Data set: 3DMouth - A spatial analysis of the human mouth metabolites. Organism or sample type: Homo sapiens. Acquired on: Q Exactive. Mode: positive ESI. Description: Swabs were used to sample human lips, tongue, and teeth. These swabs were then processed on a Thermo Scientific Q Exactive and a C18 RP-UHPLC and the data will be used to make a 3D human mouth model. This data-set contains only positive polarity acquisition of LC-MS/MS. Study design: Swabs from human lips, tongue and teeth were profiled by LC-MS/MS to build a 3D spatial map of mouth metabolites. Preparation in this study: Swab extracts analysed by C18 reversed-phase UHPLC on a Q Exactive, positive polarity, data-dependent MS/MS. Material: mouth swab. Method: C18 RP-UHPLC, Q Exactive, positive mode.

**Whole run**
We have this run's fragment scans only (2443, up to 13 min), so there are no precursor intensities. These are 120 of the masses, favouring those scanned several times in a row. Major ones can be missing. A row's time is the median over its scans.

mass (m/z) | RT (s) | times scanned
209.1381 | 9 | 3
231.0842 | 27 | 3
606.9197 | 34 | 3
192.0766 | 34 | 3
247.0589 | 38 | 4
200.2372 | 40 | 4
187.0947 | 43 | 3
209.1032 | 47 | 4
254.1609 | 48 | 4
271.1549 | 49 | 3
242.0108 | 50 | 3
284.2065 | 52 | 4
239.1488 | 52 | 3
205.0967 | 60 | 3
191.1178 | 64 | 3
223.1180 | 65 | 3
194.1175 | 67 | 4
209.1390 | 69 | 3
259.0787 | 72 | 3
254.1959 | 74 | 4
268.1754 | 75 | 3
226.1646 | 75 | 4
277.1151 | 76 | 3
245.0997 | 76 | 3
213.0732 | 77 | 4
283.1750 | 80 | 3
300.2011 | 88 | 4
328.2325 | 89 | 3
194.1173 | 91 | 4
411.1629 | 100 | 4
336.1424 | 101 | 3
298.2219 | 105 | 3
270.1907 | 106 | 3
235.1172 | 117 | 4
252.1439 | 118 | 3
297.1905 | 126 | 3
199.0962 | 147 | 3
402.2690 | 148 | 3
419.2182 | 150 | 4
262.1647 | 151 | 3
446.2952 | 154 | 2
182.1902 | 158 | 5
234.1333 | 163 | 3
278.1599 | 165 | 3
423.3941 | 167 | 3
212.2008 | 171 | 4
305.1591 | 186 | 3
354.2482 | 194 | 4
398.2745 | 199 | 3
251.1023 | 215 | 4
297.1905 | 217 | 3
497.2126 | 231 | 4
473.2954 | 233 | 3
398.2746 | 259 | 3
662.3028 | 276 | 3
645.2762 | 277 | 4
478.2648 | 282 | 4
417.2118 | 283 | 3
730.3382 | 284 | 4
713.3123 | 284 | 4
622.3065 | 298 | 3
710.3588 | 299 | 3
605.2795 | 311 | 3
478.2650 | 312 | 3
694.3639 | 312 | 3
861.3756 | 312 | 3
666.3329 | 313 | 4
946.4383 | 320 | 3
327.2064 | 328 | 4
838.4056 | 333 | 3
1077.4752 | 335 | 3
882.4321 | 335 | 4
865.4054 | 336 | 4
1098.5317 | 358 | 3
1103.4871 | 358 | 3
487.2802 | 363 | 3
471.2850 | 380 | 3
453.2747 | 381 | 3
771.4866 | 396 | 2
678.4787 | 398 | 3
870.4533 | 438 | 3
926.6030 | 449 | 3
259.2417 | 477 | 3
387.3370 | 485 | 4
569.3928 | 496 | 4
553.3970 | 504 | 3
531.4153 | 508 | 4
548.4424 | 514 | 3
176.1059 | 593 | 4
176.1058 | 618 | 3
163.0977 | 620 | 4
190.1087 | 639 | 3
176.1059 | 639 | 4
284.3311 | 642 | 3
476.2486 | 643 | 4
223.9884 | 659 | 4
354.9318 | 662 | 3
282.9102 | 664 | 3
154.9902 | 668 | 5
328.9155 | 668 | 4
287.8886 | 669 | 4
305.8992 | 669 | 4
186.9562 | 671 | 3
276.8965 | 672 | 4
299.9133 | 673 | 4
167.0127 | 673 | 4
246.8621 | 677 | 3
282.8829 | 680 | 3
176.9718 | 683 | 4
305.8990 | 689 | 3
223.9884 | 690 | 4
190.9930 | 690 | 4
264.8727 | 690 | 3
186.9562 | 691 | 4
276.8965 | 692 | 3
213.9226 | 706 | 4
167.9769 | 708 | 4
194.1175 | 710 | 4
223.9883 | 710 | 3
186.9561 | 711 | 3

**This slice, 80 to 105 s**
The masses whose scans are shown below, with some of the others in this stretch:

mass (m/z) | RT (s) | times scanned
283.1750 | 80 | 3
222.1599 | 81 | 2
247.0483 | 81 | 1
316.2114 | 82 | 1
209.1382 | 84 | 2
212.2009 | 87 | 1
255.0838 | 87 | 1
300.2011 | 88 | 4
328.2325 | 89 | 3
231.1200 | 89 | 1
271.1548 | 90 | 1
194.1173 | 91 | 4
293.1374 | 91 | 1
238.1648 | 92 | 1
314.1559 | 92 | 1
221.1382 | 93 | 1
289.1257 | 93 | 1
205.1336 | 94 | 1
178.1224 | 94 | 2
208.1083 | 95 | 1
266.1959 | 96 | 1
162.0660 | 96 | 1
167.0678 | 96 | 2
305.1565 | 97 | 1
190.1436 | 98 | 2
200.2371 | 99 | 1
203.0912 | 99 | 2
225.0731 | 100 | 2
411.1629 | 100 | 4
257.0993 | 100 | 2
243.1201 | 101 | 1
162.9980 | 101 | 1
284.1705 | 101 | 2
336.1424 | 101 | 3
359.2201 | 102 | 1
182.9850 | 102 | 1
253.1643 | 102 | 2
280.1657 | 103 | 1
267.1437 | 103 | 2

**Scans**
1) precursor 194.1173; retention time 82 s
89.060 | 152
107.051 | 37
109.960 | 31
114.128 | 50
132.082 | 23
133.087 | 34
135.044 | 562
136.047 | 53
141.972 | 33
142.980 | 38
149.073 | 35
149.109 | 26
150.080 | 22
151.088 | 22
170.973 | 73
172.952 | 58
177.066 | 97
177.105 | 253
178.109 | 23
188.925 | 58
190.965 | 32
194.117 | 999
The ion is C11H16NO2+. (p = 0.98).
Fragment ions:
  m/z 194.117 precursor
  m/z 135.044 C8H7O2+ (loss of C3H9N)

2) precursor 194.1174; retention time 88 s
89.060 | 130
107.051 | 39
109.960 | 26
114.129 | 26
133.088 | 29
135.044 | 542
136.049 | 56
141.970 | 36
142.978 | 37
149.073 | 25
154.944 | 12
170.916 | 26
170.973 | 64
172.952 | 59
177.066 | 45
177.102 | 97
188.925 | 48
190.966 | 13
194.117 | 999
The ion is C11H16NO2+. (p = 0.98).
Fragment ions:
  m/z 194.117 precursor
  m/z 135.044 C8H7O2+ (loss of C3H9N)

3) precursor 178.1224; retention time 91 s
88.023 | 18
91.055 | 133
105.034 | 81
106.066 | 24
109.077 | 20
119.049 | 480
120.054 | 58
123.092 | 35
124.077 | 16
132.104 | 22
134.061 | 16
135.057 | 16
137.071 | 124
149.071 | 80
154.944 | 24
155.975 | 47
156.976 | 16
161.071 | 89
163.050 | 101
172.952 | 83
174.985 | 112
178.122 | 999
The ion is C11H16NO+. (p = 1.00).
Fragment ions:
  m/z 178.122 precursor
  m/z 119.049 C8H7O+ (loss of C3H9N)
  m/z 105.034 C7H5O+ (loss of C4H11N)
  m/z 91.055 C7H7+ (loss of C4H9NO)

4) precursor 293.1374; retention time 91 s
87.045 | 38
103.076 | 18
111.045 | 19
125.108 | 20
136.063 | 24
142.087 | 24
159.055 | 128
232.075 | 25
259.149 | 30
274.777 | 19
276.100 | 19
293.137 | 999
Ion formula probably C15H18N4NaO+. Another ion of the same compound would help confirm this. (p = 0.73).
Fragment ions:
  m/z 293.137 precursor
  m/z 232.075 C14H11NNaO+ (loss of CH7N3)
  m/z 159.055 C9H7N2O+ (loss of C6H11N2Na)
  m/z 136.063 C7H8N2O+•
  m/z 125.108 C7H13N2+ (loss of C8H5N2NaO)

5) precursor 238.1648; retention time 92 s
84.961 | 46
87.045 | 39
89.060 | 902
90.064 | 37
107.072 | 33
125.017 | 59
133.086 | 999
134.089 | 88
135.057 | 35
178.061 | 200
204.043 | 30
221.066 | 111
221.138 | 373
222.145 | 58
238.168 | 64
Tentatively 15-Crown-5, C1COCCOCCOCCOCCO1 (C10H20O5, [M+NH4]+). (p = 0.59). Likely class: Organooxygen compounds.
Fragment ions:
  m/z 221.138 C10H21O5+ (loss of NH3)
  m/z 89.060 C4H9O2+ (loss of C6H15NO3)
Possible structures (probability):
  15-Crown-5, C1COCCOCCOCCOCCO1 as [M+NH4]+ 59%
  2-[2-[2-[2-(2-aminoethoxy)ethoxy]ethoxy]ethoxy]ethanol, NCCOCCOCCOCCOCCO as [M+H]+ 5%
  none of these 36%

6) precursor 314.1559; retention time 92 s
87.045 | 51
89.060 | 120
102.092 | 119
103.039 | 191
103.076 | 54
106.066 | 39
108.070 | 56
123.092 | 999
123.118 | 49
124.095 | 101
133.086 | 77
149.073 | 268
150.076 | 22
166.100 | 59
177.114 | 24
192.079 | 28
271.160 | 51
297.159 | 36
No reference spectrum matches. No confident formula. Low-mass fragments fit 103.076 C5H11O2+, 103.039 C4H7O3+, 102.092 C5H12NO+, 89.060 C4H9O2+, 87.045 C4H7O2+.

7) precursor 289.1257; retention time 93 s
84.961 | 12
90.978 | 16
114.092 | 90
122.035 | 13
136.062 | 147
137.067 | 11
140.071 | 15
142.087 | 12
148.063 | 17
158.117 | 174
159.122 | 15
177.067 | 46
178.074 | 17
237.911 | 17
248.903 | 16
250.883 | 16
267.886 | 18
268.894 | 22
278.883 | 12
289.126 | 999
Ion formula probably C11H22NaO7+. Another ion of the same compound would help confirm this.

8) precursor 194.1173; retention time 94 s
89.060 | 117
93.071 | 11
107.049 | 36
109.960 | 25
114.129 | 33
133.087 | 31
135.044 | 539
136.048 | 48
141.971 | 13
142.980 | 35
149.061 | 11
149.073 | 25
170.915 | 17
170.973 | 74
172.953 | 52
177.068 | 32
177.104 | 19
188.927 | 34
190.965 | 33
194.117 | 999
The ion is C11H16NO2+. (p = 0.99).
Fragment ions:
  m/z 194.117 precursor
  m/z 135.044 C8H7O2+ (loss of C3H9N)
  m/z 107.049 C7H7O+ (loss of C4H9NO)

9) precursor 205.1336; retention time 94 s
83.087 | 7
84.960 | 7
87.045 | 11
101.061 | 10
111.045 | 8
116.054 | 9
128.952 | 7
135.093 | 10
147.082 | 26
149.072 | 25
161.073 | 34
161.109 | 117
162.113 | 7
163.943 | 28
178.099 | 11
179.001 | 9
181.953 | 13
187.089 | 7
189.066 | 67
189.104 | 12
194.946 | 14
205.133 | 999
The ion is C12H17N2O+. This scan alone may not settle the call.

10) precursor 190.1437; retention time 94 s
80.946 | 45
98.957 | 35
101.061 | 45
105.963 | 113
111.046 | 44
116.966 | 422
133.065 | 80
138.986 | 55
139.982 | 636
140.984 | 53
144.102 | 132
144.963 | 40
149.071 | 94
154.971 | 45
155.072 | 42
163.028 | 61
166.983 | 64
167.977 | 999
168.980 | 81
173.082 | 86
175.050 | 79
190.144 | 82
Ion formula probably C9H20NO3+. The call may need more than this one scan. Some main peaks are unassigned, so the spectrum may be mixed.

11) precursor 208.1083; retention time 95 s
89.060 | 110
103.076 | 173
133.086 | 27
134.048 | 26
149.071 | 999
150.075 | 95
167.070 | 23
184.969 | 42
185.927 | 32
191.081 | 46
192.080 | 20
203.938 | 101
C10H14N3O2+; most likely C10H13N3O2 as [M+H]+. No structure assigned. (p = 0.73).
Fragment ions:
  m/z 191.081 C10H11N2O2+ (loss of NH3)
  m/z 149.071 C8H9N2O+ (loss of C2H5NO)
  m/z 103.076 C5H11O2+ (loss of C5H3N3)

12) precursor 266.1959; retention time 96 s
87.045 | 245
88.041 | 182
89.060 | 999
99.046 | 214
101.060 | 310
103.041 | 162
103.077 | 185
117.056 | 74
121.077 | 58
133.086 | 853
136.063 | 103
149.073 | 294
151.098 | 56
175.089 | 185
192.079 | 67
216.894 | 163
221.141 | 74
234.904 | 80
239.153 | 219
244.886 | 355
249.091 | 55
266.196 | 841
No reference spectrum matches. No confident formula. Low-mass fragments fit 89.060 C4H9O2+. Often a marker: 89.060 (polyethylene glycol unit); isomers are possible.

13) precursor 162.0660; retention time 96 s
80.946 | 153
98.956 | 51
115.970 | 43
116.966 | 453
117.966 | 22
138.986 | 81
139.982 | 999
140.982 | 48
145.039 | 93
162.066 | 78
C8H8N3O+; most likely C8H7N3O as [M+H]+. No structure assigned. Some main peaks are unassigned, so the spectrum may be mixed.

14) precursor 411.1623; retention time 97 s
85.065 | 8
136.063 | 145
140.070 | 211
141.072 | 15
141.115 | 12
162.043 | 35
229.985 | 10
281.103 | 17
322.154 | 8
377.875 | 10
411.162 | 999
C16H23N6O7+; most likely C16H22N6O7 as [M+H]+. No structure assigned. This scan alone may not settle the call. (p = 0.75).
Fragment ions:
  m/z 411.162 precursor
  m/z 162.043 C8H6N2O2+•
  m/z 136.063 C7H8N2O+•

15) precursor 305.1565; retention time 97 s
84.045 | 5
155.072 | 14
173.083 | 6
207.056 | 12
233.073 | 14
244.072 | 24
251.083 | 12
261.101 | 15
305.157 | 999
Ion formula probably C12H26NaO7+. This scan alone may not settle the call.

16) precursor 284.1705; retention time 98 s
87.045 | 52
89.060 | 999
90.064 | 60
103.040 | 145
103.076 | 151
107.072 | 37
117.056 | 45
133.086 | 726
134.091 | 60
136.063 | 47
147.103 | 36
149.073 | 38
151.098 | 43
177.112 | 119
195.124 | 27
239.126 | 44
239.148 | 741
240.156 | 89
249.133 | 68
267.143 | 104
C11H26NO7+; most likely C11H22O7 as [M+NH4]+. No structure assigned. (p = 1.00).
Fragment ions:
  m/z 267.143 C11H23O7+ (loss of NH3)
  m/z 249.133 C11H21O6+ (loss of H2O + NH3)
  m/z 239.148 C10H23O6+ (loss of CH3NO)
  m/z 177.112 C8H17O4+ (loss of C3H9NO3)
  m/z 103.076 C5H11O2+ (loss of C6H15NO5)
  m/z 89.060 C4H9O2+ (loss of C7H17NO5)
Possible structures for C11H22O7 [M+NH4]+ (probability):
  O=COCCOCCOCCOCCOCCO (in silico) 18%
  none of these 82%

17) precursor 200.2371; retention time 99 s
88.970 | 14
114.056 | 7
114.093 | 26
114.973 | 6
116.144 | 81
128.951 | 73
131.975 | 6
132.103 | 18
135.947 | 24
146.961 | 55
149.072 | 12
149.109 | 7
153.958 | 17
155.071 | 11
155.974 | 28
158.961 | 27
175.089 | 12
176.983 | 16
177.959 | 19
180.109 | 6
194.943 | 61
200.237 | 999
The ion is C13H30N+. This scan alone may not settle the call.

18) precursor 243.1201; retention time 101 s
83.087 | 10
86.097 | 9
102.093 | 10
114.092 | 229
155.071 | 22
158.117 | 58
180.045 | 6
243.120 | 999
The ion is C10H20NaO5+. Another ion of the same compound would help confirm this.

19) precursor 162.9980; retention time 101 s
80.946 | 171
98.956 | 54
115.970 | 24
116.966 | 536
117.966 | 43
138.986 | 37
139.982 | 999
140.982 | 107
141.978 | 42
Likely inorganic or metal-containing ion. (p = 0.80)

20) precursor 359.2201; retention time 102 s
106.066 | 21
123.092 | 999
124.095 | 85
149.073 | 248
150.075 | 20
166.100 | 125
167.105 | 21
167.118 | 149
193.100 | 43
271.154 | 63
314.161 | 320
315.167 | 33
Ion formula probably C18H27N6O2+. (p = 0.65).
Fragment ions:
  m/z 314.161 C16H20N5O2+ (loss of C2H7N)
  m/z 271.154 C15H19N4O+ (loss of C3H8N2O)
  m/z 167.118 C9H15N2O+ (loss of C9H12N4O)
  m/z 166.100 C10H14O2+•
  m/z 123.092 C7H11N2+

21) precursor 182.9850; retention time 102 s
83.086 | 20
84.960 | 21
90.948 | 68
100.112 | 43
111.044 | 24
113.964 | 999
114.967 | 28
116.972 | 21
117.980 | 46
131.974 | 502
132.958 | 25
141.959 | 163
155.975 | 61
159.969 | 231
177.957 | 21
Likely inorganic or metal-containing ion. (p = 0.80)

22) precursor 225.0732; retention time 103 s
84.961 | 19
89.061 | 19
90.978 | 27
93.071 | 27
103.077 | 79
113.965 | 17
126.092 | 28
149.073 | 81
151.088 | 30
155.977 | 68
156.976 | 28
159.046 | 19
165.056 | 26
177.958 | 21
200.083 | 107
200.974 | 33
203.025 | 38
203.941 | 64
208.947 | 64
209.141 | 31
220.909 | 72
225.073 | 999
The ion is C9H14NaO5+. Another ion of the same compound would help confirm this.

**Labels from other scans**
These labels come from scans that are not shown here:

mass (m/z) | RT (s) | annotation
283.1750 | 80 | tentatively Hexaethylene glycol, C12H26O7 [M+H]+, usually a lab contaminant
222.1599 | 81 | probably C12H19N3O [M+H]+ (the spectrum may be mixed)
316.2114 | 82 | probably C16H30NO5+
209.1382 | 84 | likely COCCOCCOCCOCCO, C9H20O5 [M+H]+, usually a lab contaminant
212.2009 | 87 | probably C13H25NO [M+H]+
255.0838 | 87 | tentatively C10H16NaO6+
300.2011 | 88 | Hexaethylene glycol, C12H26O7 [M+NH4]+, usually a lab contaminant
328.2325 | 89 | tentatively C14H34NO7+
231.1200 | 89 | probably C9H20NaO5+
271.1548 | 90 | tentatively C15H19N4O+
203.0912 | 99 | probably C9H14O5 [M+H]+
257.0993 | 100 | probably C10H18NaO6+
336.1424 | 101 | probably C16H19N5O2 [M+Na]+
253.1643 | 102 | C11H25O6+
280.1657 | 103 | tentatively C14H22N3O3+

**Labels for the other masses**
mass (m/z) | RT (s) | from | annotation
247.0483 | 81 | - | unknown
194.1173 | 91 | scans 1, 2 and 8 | C11H16NO2+
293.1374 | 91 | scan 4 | tentatively C15H18N4NaO+
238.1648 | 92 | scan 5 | tentatively 15-Crown-5, C10H20O5 [M+NH4]+, usually a lab contaminant
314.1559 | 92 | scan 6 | unknown
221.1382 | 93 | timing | probably [M+H]+ of the molecule that gives 238.1648 (tentatively 15-Crown-5), usually a lab contaminant
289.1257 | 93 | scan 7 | tentatively C11H22NaO7+
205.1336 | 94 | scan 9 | probably C12H17N2O+
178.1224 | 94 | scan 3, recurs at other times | C11H16NO+ (perhaps background, or a peak's tail)
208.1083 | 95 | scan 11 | probably C10H13N3O2 [M+H]+
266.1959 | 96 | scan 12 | unknown
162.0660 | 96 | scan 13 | probably C8H7N3O [M+H]+ (the spectrum may be mixed)
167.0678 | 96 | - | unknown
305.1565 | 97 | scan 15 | tentatively C12H26NaO7+
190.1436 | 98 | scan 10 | tentatively C9H20NO3+ (the spectrum may be mixed)
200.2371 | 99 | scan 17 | probably C13H30N+
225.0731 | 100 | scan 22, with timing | probably [M+Na]+ of the molecule that gives 203.0912 (C9H14O5)
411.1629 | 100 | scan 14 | probably C16H22N6O7 [M+H]+
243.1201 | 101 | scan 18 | probably C10H20NaO5+
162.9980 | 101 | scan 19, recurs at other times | probably an inorganic or metal-containing ion (perhaps background, or a peak's tail)
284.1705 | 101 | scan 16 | probably C11H22O7 [M+NH4]+
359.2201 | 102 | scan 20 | tentatively C18H27N6O2+
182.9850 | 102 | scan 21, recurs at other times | probably an inorganic or metal-containing ion (perhaps background, or a peak's tail)
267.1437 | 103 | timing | probably [M+H]+ of the molecule that gives 284.1705 (C11H22O7)

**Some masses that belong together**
- At 92 s, 2 masses probably come from one molecule, tentatively 15-Crown-5 (C10H20O5), usually a lab contaminant: 238.1648 [M+NH4]+ and 221.1382 [M+H]+.
- At 99 s, 2 masses probably come from one molecule, C9H14O5: 203.0912 [M+H]+ and 225.0731 [M+Na]+.
- At 101 s, 2 masses probably come from one molecule, C11H22O7: 284.1705 [M+NH4]+ and 267.1437 [M+H]+.